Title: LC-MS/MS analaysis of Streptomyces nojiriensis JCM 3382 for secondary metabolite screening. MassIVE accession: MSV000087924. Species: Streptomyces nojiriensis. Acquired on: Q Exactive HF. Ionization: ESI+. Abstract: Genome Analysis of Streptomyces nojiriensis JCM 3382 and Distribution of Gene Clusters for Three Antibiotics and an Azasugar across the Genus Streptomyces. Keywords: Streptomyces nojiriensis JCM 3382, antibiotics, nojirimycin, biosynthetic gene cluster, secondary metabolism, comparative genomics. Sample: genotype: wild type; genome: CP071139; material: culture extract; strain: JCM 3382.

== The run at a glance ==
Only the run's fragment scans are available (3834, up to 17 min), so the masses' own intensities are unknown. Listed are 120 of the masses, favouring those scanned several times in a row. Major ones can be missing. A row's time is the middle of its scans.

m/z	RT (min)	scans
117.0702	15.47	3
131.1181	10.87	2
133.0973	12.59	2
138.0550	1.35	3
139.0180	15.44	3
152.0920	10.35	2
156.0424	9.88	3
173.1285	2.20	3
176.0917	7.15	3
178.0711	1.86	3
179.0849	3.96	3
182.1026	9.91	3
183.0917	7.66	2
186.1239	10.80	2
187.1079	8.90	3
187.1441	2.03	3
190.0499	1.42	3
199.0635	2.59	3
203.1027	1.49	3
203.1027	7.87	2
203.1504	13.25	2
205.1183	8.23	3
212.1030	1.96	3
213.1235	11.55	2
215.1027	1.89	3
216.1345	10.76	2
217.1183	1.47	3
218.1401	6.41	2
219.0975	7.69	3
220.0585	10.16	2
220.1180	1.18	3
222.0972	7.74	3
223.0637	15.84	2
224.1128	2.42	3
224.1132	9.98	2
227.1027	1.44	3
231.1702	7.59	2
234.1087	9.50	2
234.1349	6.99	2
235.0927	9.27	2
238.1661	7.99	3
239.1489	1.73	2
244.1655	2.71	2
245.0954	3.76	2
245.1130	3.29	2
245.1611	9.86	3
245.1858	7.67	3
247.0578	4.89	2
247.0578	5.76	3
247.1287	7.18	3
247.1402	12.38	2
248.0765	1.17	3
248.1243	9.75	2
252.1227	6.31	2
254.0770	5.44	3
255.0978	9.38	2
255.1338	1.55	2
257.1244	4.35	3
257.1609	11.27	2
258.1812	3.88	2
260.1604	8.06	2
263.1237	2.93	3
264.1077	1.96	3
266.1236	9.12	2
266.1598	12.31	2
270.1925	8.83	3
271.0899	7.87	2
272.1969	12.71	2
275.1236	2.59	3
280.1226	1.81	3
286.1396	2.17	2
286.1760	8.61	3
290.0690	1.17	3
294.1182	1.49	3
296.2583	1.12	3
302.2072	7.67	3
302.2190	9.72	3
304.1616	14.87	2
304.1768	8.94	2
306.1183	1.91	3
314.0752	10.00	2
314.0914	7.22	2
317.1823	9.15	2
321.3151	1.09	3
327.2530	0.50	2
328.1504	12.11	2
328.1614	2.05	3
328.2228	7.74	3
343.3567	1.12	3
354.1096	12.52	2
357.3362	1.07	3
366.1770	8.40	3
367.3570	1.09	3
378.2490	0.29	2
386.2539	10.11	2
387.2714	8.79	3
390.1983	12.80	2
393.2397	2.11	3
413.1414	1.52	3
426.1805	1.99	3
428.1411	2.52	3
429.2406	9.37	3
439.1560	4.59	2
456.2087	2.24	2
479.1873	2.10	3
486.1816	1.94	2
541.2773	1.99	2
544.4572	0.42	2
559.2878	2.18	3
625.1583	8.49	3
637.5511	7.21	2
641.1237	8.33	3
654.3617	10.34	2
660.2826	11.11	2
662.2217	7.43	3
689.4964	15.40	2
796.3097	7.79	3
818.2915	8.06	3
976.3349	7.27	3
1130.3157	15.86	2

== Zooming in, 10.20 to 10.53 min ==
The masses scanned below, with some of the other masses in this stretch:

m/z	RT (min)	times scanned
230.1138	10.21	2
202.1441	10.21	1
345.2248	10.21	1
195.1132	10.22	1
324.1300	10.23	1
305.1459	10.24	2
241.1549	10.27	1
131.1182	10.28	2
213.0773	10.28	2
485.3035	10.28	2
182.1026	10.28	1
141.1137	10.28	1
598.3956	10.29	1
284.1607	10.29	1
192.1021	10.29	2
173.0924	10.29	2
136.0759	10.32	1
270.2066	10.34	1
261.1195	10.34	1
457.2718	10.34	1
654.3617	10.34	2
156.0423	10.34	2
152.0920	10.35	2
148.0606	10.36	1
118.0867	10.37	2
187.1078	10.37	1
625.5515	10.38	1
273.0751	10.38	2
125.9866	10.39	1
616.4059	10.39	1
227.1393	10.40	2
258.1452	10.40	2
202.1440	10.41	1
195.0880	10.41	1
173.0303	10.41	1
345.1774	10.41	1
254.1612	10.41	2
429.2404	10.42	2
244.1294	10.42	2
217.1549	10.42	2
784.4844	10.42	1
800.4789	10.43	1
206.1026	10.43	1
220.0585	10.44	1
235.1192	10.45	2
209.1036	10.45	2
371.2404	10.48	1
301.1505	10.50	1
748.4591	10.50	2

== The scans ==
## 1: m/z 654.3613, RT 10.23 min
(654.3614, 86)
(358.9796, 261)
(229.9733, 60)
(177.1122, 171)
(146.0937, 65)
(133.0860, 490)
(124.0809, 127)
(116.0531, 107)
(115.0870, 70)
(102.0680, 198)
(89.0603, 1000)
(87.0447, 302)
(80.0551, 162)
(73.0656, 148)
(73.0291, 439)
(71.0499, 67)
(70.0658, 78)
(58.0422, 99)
Small ions: 133.0860 C6H13O3+, 115.0870 C5H11N2O+, 89.0603 C4H9O2+, 87.0447 C4H7O2+. Commonly read as 133.0860 (polyethylene glycol unit), 89.0603 (polyethylene glycol unit), though other structures fit.

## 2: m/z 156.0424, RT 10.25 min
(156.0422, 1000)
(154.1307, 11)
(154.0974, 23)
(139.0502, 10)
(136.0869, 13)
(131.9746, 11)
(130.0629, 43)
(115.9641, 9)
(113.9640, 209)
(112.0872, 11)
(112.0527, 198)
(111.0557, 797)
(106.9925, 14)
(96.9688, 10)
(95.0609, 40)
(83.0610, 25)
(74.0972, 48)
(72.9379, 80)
Precursor loses CO2 to 112.0527.

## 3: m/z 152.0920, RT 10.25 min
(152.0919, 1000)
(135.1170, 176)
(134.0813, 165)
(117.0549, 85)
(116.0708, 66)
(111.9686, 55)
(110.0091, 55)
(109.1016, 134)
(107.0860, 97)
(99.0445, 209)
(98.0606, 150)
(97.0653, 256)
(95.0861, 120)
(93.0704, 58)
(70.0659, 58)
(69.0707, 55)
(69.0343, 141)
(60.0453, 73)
Best ion formula, uncertain: C5H14NO4+. This spectrum alone may not be enough to confirm it.
Assigned peaks:
152.0919 C5H14NO4+ (precursor)
134.0813 C5H12NO3+
117.0549 C5H9O3+
116.0708 C5H10NO2+
99.0445 C5H7O2+
98.0606 C5H8NO+
70.0659 C4H8N+
69.0343 C4H5O+
60.0453 C2H6NO+
Possible structures for C5H13NO4 [M+H]+ (probability):
4-aminopentane-1,2,3,5-tetrol, NC(CO)C(O)C(O)CO (0.21)
1-amino-1-deoxy-d-arabinitol, NCC(O)C(O)C(O)CO (0.14)
none of these (0.65)

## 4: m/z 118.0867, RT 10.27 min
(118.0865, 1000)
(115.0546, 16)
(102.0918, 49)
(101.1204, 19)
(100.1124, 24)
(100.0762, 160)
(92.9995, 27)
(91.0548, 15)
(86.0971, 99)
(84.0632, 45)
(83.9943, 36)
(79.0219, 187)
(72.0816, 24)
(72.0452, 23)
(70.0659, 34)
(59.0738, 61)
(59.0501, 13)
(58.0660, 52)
Best ion formula, uncertain: C5H12NO2+.

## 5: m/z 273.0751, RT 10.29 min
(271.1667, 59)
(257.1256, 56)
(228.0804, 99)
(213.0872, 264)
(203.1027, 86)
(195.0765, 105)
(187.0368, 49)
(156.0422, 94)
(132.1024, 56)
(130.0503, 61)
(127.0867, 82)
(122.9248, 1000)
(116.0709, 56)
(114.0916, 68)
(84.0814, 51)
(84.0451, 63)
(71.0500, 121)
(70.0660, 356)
Best ion formula, uncertain: C11H14KN4O2+. Another ion of the same compound would help confirm this. Some main peaks are unassigned, so the spectrum may be mixed.

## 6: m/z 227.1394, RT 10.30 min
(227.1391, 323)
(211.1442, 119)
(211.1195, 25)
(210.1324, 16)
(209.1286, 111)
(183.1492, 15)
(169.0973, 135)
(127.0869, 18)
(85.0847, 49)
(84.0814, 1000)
C11H19N2O3+; most likely C11H18N2O3 as [M+H]+. No structure assigned. Likely class: Carboxylic acids and derivatives.
Assigned peaks:
227.1391 C11H19N2O3+ (precursor)
209.1286 C11H17N2O2+
169.0973 C8H13N2O2+
84.0814 C5H10N+
Possible structures for C11H18N2O3 [M+H]+ (probability):
1-(piperidine-2-carbonyl)pyrrolidine-2-carboxylic acid, O=C(O)C1CCCN1C(=O)C1CCCCN1 (0.19)
CC1(C(=O)N2CCCC2C(=O)O)CCCN1 (0.03)
none of these (0.78)

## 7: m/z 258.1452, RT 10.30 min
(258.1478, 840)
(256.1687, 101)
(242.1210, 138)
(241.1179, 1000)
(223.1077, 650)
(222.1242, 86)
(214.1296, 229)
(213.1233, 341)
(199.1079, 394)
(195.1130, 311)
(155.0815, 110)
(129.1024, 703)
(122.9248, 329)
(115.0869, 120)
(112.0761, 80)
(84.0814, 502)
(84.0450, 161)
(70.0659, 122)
Precursor loses H2O + NH3 to 223.1077, CH3NO to 213.1233, C5H7NO3 to 129.1024. Small ions: 155.0815 C7H11N2O2+, 129.1024 C6H13N2O+, 115.0869 C5H11N2O+, 112.0761 C6H10NO+, 84.0814 C5H10N+, 84.0450 C4H6NO+. Commonly read as 84.0814 (lysine or pipecolate immonium), 84.0450 (glutamate or glutamine fragment), though other structures fit.

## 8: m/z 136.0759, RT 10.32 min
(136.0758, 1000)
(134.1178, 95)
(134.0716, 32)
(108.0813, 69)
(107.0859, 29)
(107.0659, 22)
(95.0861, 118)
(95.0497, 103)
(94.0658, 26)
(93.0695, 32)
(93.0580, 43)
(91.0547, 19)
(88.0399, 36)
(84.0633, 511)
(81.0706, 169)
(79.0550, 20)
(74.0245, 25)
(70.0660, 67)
Composition C8H10NO+; not identified further.

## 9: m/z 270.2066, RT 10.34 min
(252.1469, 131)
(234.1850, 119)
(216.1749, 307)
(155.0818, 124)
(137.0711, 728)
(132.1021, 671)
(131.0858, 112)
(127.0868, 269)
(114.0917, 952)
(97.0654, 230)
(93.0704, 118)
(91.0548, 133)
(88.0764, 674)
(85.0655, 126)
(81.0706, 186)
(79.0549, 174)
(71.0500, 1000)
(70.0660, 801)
Composition C15H28NO3+; not identified further.
Assigned peaks:
234.1850 C15H24NO+
216.1749 C15H22N+
132.1021 C6H14NO2+
131.0858 C10H11+
114.0917 C6H12NO+
97.0654 C6H9O+
93.0704 C7H9+
91.0548 C7H7+
88.0764 C4H10NO+
85.0655 C5H9O+
81.0706 C6H9+
79.0549 C6H7+
71.0500 C4H7O+
70.0660 C4H8N+

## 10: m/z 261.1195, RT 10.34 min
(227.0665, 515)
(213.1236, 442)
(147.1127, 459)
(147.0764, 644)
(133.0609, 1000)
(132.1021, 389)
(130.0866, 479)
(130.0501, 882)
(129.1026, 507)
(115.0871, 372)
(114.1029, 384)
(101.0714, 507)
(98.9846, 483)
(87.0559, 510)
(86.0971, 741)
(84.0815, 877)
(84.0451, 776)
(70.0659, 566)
Best ion formula, uncertain: C9H17N4O5+.
Assigned peaks:
147.1127 C6H15N2O2+
147.0764 C5H11N2O3+
133.0609 C4H9N2O3+
132.1021 C6H14NO2+
130.0866 C6H12NO2+
130.0501 C5H8NO3+
129.1026 C6H13N2O+
115.0871 C5H11N2O+
114.1029 C5H12N3+
101.0714 C4H9N2O+
87.0559 C3H7N2O+
86.0971 C5H12N+
84.0815 C5H10N+
84.0451 C4H6NO+
70.0659 C4H8N+
Possible structures for C9H16N4O5 [M+H]+ (probability):
Asn-Gln, NC(=O)CCC(NC(=O)C(N)CC(N)=O)C(=O)O (0.19)
Glutaminyl-asparagine, NC(=O)CCC(N)C(=O)NC(CC(N)=O)C(=O)O (0.09)
Gly-Gly-Gln, NCC(=O)NCC(=O)NC(CCC(N)=O)C(=O)O (0.07)
none of these (0.65)

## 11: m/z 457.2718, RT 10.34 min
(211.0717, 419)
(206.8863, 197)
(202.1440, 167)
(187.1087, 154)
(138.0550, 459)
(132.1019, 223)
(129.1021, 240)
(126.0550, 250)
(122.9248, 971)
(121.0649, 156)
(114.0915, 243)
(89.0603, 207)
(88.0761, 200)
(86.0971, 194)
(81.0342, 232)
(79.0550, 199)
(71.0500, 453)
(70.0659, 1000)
Small ions: 138.0550 C7H8NO2+, 132.1019 C6H14NO2+, 129.1021 C6H13N2O+, 126.0550 C6H8NO2+, 121.0649 C8H9O+, 114.0915 C6H12NO+, 89.0603 C4H9O2+, 88.0761 C4H10NO+, 86.0971 C5H12N+, 81.0342 C5H5O+. Commonly read as 89.0603 (polyethylene glycol unit), 86.0971 (leucine or isoleucine immonium), though other structures fit.

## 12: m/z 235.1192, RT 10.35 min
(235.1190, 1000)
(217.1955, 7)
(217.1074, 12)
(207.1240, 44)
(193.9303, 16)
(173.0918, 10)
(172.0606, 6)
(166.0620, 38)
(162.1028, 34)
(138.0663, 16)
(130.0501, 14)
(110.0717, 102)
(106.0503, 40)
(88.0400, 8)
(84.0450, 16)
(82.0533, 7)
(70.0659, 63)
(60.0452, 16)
[M+H]+ of C11H14N4O2, probably Cyclo(his-pro), O=C1C(Cc2cnc[nH]2)N=C(O)C2CCCN12.
Assigned peaks:
235.1190 C11H15N4O2+ (precursor)
207.1240 C10H15N4O+
166.0620 C7H8N3O2+
162.1028 C9H12N3+
138.0663 C6H8N3O+
110.0717 C5H8N3+ histidine immonium
88.0400 C3H6NO2+
84.0450 C4H6NO+
70.0659 C4H8N+ pyrrolinium (proline/pyrrolidine immonium)
60.0452 C2H6NO+
Possible structures for C11H14N4O2 [M+H]+ (probability):
Cyclo(his-pro), O=C1C(Cc2cnc[nH]2)N=C(O)C2CCCN12 (0.87)
none of these (0.13)

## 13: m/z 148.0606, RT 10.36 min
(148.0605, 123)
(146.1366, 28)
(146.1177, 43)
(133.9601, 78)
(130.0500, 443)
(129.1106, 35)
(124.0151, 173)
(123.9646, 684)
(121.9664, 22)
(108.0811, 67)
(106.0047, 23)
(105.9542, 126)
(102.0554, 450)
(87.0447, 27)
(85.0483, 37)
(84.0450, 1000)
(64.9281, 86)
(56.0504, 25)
Best structure, with high confidence: glutamic acid, NC(CCC(=O)O)C(=O)O (C5H9NO4, [M+H]+).
Assigned peaks:
148.0605 C5H10NO4+ (precursor)
130.0500 C5H8NO3+
102.0554 C4H8NO2+
84.0450 C4H6NO+
Possible structures for C5H9NO4 [M+H]+ (probability):
glutamic acid, NC(CCC(=O)O)C(=O)O (0.93)
none of these (0.07)

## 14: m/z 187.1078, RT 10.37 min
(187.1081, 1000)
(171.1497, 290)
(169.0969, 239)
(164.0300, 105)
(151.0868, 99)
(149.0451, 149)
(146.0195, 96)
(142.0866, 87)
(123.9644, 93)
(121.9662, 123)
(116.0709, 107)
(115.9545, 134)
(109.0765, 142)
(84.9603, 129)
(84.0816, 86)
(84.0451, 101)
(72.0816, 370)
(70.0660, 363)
C8H15N2O3+; most likely C8H14N2O3 as [M+H]+. No structure assigned.
Assigned peaks:
187.1081 C8H15N2O3+ (precursor)
169.0969 C8H13N2O2+
151.0868 C8H11N2O+
142.0866 C7H12NO2+
116.0709 C5H10NO2+
109.0765 C6H9N2+
84.0816 C5H10N+
84.0451 C4H6NO+
72.0816 C4H10N+
70.0660 C4H8N+

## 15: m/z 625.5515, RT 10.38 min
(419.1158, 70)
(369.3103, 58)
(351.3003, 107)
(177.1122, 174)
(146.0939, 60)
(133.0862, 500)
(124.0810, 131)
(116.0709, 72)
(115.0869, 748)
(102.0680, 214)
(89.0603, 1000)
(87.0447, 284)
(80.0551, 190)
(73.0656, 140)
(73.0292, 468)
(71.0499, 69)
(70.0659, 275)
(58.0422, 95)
Best ion formula, uncertain: C37H73N2O5+. This spectrum alone may not be enough to confirm it.
Assigned peaks:
116.0709 C5H10NO2+
115.0869 C5H11N2O+
87.0447 C4H7O2+
73.0656 C4H9O+
73.0292 C3H5O2+
71.0499 C4H7O+
70.0659 C4H8N+

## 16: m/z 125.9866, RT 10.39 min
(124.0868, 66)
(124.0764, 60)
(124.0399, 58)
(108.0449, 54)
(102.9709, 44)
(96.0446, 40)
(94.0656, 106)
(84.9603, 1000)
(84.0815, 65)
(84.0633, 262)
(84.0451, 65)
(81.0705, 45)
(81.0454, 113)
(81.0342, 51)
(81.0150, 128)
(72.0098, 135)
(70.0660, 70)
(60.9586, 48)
Unassigned.

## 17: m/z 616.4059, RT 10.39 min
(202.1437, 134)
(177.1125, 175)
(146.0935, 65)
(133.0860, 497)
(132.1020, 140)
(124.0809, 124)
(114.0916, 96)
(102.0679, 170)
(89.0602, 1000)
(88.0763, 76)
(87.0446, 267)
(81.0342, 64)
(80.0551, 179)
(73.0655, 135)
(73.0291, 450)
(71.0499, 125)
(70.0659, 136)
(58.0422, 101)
Small ions: 133.0860 C6H13O3+, 132.1020 C6H14NO2+, 114.0916 C6H12NO+, 89.0602 C4H9O2+, 88.0763 C4H10NO+, 87.0446 C4H7O2+, 81.0342 C5H5O+. Commonly read as 133.0860 (polyethylene glycol unit), 89.0602 (polyethylene glycol unit), though other structures fit.

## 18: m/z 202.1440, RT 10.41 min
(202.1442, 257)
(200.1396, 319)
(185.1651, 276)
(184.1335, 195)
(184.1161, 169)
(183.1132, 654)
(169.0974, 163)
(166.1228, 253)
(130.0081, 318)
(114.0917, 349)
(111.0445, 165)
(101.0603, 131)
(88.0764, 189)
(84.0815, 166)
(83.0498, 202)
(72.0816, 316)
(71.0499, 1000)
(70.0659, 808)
C10H20NO3+; most likely C10H19NO3 as [M+H]+. No structure assigned.
Assigned peaks:
184.1335 C10H18NO2+
166.1228 C10H16NO+
114.0917 C6H12NO+
111.0445 C6H7O2+
101.0603 C5H9O2+
88.0764 C4H10NO+
84.0815 C5H10N+
83.0498 C5H7O+
72.0816 C4H10N+
71.0499 C4H7O+
70.0659 C4H8N+

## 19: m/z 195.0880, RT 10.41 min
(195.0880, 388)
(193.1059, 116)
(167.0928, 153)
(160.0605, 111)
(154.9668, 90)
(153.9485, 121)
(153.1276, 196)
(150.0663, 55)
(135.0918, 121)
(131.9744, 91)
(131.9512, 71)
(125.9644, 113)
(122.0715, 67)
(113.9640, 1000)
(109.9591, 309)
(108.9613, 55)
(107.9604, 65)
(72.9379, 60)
Best ion formula, uncertain: C8H11N4O2+. This spectrum alone may not be enough to confirm it. Some main peaks are unassigned, so the spectrum may be mixed.

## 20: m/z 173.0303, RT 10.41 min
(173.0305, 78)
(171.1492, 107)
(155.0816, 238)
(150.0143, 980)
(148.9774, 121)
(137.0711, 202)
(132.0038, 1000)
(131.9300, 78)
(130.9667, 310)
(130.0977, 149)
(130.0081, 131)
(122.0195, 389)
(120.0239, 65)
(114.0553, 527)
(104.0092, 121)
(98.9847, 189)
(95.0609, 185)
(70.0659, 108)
Not annotated.

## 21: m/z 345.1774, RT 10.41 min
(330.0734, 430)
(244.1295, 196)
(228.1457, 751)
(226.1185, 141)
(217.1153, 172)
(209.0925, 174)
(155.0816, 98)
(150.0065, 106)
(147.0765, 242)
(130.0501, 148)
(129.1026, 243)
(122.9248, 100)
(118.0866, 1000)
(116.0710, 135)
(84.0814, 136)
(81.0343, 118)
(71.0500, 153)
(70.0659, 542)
Small ions: 155.0816 C7H11N2O2+, 147.0765 C5H11N2O3+, 130.0501 C5H8NO3+, 129.1026 C6H13N2O+, 118.0866 C5H12NO2+, 116.0710 C5H10NO2+, 84.0814 C5H10N+.

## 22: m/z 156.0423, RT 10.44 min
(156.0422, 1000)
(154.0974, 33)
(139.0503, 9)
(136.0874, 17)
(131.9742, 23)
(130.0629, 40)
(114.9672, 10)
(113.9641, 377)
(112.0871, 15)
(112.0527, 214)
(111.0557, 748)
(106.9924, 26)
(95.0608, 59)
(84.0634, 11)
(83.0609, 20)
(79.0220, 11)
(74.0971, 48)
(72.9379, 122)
Best ion formula, uncertain: C5H11KNO2+. Another ion of the same compound would help confirm this. Some main peaks are unassigned, so the spectrum may be mixed.

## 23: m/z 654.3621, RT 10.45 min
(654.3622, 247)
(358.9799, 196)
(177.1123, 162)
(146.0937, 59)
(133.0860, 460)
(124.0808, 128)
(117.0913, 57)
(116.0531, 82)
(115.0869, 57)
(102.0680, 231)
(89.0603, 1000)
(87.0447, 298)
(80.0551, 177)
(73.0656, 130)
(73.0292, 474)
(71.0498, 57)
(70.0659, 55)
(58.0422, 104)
Small ions: 133.0860 C6H13O3+, 117.0913 C6H13O2+, 115.0869 C5H11N2O+, 89.0603 C4H9O2+, 87.0447 C4H7O2+. Commonly read as 133.0860 (polyethylene glycol unit), 89.0603 (polyethylene glycol unit), though other structures fit.

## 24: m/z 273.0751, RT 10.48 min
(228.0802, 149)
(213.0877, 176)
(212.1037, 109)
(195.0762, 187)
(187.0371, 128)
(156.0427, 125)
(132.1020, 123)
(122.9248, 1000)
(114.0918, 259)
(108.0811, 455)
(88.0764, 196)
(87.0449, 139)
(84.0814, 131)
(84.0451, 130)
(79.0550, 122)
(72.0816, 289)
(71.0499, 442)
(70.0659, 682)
Elutes with scan 12, and the two masses fit one molecule, C11H14N4O2, as [M+H]+ there and [M+K]+ here. From this scan alone: Small ions: 132.1020 C6H14NO2+, 114.0918 C6H12NO+, 108.0811 C7H10N+, 88.0764 C4H10NO+, 84.0814 C5H10N+.

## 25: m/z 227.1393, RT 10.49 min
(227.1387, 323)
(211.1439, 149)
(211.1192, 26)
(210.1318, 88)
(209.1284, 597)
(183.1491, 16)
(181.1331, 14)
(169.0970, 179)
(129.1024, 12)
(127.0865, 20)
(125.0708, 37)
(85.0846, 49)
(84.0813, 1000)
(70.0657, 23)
C11H19N2O3+; most likely C11H18N2O3 as [M+H]+. No structure assigned.
Assigned peaks:
227.1387 C11H19N2O3+ (precursor)
209.1284 C11H17N2O2+
169.0970 C8H13N2O2+
84.0813 C5H10N+
Possible structures for C11H18N2O3 [M+H]+ (probability):
1-(piperidine-2-carbonyl)pyrrolidine-2-carboxylic acid, O=C(O)C1CCCN1C(=O)C1CCCCN1 (0.19)
CC1(C(=O)N2CCCC2C(=O)O)CCCN1 (0.03)
none of these (0.78)

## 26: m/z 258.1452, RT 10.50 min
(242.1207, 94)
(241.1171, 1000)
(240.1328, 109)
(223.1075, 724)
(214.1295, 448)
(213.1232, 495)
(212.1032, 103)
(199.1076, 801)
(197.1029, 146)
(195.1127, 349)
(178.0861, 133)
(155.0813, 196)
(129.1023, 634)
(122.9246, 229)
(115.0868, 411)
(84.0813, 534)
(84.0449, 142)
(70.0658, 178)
Composition C11H20N3O4+; not identified further. Likely class: Carboxylic acids and derivatives.
Assigned peaks:
223.1075 C11H15N2O3+
213.1232 C10H17N2O3+
212.1032 C9H14N3O3+
199.1076 C9H15N2O3+
195.1127 C10H15N2O2+
178.0861 C10H12NO2+
155.0813 C7H11N2O2+
129.1023 C6H13N2O+
115.0868 C5H11N2O+
84.0813 C5H10N+
84.0449 C4H6NO+
70.0658 C4H8N+

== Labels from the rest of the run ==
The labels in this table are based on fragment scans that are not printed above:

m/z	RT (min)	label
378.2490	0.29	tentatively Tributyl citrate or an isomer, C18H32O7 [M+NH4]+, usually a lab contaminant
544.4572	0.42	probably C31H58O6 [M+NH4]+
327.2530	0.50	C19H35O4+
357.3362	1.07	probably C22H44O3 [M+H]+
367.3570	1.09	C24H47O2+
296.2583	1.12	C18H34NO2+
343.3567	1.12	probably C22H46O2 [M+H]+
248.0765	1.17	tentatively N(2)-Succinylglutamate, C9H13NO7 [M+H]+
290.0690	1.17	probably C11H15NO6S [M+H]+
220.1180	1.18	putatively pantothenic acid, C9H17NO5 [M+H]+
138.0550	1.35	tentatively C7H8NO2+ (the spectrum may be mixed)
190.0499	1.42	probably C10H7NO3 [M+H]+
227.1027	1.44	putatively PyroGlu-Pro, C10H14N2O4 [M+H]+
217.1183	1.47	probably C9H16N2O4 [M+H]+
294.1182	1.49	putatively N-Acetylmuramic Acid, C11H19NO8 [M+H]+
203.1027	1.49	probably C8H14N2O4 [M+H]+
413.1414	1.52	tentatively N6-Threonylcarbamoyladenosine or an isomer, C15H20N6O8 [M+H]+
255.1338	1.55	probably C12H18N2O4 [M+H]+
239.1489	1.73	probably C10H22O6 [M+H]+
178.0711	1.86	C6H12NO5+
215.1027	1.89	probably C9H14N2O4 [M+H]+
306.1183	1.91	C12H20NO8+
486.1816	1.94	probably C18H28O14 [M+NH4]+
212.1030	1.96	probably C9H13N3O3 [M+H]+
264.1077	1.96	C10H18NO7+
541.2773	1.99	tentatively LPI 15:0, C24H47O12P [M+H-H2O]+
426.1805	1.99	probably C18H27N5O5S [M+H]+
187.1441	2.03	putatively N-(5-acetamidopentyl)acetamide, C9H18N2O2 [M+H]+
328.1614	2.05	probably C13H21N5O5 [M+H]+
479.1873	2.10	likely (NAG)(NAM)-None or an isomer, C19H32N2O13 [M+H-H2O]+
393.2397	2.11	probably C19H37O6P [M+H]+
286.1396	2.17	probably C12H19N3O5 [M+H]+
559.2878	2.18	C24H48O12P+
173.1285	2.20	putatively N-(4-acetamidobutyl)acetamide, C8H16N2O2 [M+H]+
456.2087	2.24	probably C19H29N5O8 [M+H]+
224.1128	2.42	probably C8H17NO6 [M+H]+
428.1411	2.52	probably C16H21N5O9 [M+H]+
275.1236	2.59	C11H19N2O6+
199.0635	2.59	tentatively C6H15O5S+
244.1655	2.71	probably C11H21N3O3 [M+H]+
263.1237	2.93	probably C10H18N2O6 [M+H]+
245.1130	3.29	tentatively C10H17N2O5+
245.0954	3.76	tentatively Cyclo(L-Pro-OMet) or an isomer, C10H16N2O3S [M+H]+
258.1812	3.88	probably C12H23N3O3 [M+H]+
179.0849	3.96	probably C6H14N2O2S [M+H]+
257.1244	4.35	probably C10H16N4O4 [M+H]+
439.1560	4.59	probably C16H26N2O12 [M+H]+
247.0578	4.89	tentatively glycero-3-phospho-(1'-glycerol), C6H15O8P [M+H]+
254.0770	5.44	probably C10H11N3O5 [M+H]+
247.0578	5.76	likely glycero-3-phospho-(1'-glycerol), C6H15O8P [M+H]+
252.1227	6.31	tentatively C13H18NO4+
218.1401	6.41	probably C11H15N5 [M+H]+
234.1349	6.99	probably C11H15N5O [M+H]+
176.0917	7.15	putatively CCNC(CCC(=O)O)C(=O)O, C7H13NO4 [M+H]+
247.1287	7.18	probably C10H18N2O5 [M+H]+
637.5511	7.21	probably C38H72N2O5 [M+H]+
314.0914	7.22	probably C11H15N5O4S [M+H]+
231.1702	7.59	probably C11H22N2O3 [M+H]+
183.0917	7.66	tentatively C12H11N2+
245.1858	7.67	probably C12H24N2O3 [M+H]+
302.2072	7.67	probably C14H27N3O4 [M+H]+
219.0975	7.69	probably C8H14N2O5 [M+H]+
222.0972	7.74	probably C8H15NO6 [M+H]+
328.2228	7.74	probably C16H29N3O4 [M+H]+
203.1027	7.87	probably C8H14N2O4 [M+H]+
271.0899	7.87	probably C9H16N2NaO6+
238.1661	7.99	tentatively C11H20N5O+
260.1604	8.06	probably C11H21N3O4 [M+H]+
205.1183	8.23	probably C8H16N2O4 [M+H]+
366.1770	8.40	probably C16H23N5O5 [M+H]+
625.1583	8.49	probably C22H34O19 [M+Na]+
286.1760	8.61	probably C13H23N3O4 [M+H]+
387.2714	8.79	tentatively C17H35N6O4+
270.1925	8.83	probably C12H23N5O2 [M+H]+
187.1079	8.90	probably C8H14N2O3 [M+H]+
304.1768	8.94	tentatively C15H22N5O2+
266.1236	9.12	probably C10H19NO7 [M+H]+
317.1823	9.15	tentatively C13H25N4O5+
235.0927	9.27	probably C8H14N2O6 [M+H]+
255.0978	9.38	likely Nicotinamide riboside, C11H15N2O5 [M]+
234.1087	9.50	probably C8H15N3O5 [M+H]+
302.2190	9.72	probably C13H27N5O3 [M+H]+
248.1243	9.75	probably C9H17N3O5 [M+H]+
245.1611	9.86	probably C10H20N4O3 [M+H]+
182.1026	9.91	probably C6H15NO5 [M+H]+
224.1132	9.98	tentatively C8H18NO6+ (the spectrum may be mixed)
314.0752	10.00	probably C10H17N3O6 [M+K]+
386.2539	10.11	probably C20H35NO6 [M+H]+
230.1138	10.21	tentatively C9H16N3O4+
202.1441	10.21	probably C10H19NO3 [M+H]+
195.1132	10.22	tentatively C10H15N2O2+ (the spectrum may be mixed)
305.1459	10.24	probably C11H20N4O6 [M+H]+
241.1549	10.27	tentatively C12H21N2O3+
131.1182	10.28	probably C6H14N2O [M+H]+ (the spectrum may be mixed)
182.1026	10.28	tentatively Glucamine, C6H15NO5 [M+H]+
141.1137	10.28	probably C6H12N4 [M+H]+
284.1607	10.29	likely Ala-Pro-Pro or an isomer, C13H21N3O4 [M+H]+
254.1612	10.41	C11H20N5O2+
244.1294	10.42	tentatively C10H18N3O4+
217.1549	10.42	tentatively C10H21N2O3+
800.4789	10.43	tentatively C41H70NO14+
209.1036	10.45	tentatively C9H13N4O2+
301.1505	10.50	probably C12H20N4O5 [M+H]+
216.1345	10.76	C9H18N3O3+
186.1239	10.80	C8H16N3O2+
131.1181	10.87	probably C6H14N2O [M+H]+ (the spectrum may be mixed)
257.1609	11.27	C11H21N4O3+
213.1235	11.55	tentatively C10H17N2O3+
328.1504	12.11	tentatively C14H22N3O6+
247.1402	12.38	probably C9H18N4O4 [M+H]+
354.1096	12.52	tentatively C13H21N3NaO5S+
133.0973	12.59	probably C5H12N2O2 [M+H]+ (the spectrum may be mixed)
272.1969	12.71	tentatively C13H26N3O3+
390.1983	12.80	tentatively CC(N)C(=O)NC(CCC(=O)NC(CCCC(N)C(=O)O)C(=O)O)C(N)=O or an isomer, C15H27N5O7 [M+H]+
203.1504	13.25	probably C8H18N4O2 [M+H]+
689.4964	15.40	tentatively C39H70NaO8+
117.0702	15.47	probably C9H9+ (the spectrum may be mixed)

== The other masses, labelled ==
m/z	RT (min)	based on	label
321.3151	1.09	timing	probably [M+H-2H2O]+ of the molecule that gives 357.3362 (C22H44O3)
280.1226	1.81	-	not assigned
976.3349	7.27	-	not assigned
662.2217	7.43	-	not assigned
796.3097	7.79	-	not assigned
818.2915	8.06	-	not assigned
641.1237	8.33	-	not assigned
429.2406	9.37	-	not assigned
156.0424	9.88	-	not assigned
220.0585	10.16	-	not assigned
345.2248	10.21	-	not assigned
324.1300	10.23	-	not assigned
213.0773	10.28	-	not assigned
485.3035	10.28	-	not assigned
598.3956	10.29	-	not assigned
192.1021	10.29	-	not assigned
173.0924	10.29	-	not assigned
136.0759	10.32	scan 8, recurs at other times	probably C8H10NO+ (perhaps background, or a peak's tail)
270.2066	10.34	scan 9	C15H28NO3+
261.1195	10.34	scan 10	tentatively C9H17N4O5+
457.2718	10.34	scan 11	not assigned
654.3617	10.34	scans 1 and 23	not assigned
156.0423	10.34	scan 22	tentatively C5H11KNO2+ (the spectrum may be mixed)
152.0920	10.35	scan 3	tentatively C5H14NO4+
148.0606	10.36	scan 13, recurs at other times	glutamic acid, C5H9NO4 [M+H]+ (perhaps background, or a peak's tail)
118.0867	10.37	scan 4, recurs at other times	tentatively C5H12NO2+ (perhaps background, or a peak's tail)
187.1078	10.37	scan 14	probably C8H14N2O3 [M+H]+
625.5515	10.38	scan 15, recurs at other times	tentatively C37H73N2O5+ (perhaps background, or a peak's tail)
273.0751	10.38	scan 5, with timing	probably [M+K]+ of the molecule that gives 235.1192 (likely Cyclo(his-pro))
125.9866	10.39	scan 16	not assigned
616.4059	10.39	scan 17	not assigned
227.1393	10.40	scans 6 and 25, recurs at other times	probably C11H18N2O3 [M+H]+ (perhaps background, or a peak's tail)
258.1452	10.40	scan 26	C11H20N3O4+
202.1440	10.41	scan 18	probably C10H19NO3 [M+H]+
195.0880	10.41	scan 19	tentatively C8H11N4O2+ (the spectrum may be mixed)
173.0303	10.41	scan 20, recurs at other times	not assigned (perhaps background, or a peak's tail)
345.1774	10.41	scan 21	not assigned
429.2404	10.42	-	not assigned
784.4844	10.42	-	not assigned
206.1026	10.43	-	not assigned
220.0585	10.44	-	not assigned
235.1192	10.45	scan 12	likely Cyclo(his-pro), C11H14N4O2 [M+H]+
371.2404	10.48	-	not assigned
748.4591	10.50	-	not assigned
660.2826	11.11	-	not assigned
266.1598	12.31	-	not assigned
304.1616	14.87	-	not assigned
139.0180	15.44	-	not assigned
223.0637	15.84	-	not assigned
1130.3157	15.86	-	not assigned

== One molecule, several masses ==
- At 1.07 min, 2 masses probably come from one molecule, C22H44O3: 357.3362 [M+H]+ and 321.3151 [M+H-2H2O]+.
- At 10.45 min, 2 masses probably come from one molecule, likely Cyclo(his-pro) (C11H14N4O2): 235.1192 [M+H]+ and 273.0751 [M+K]+.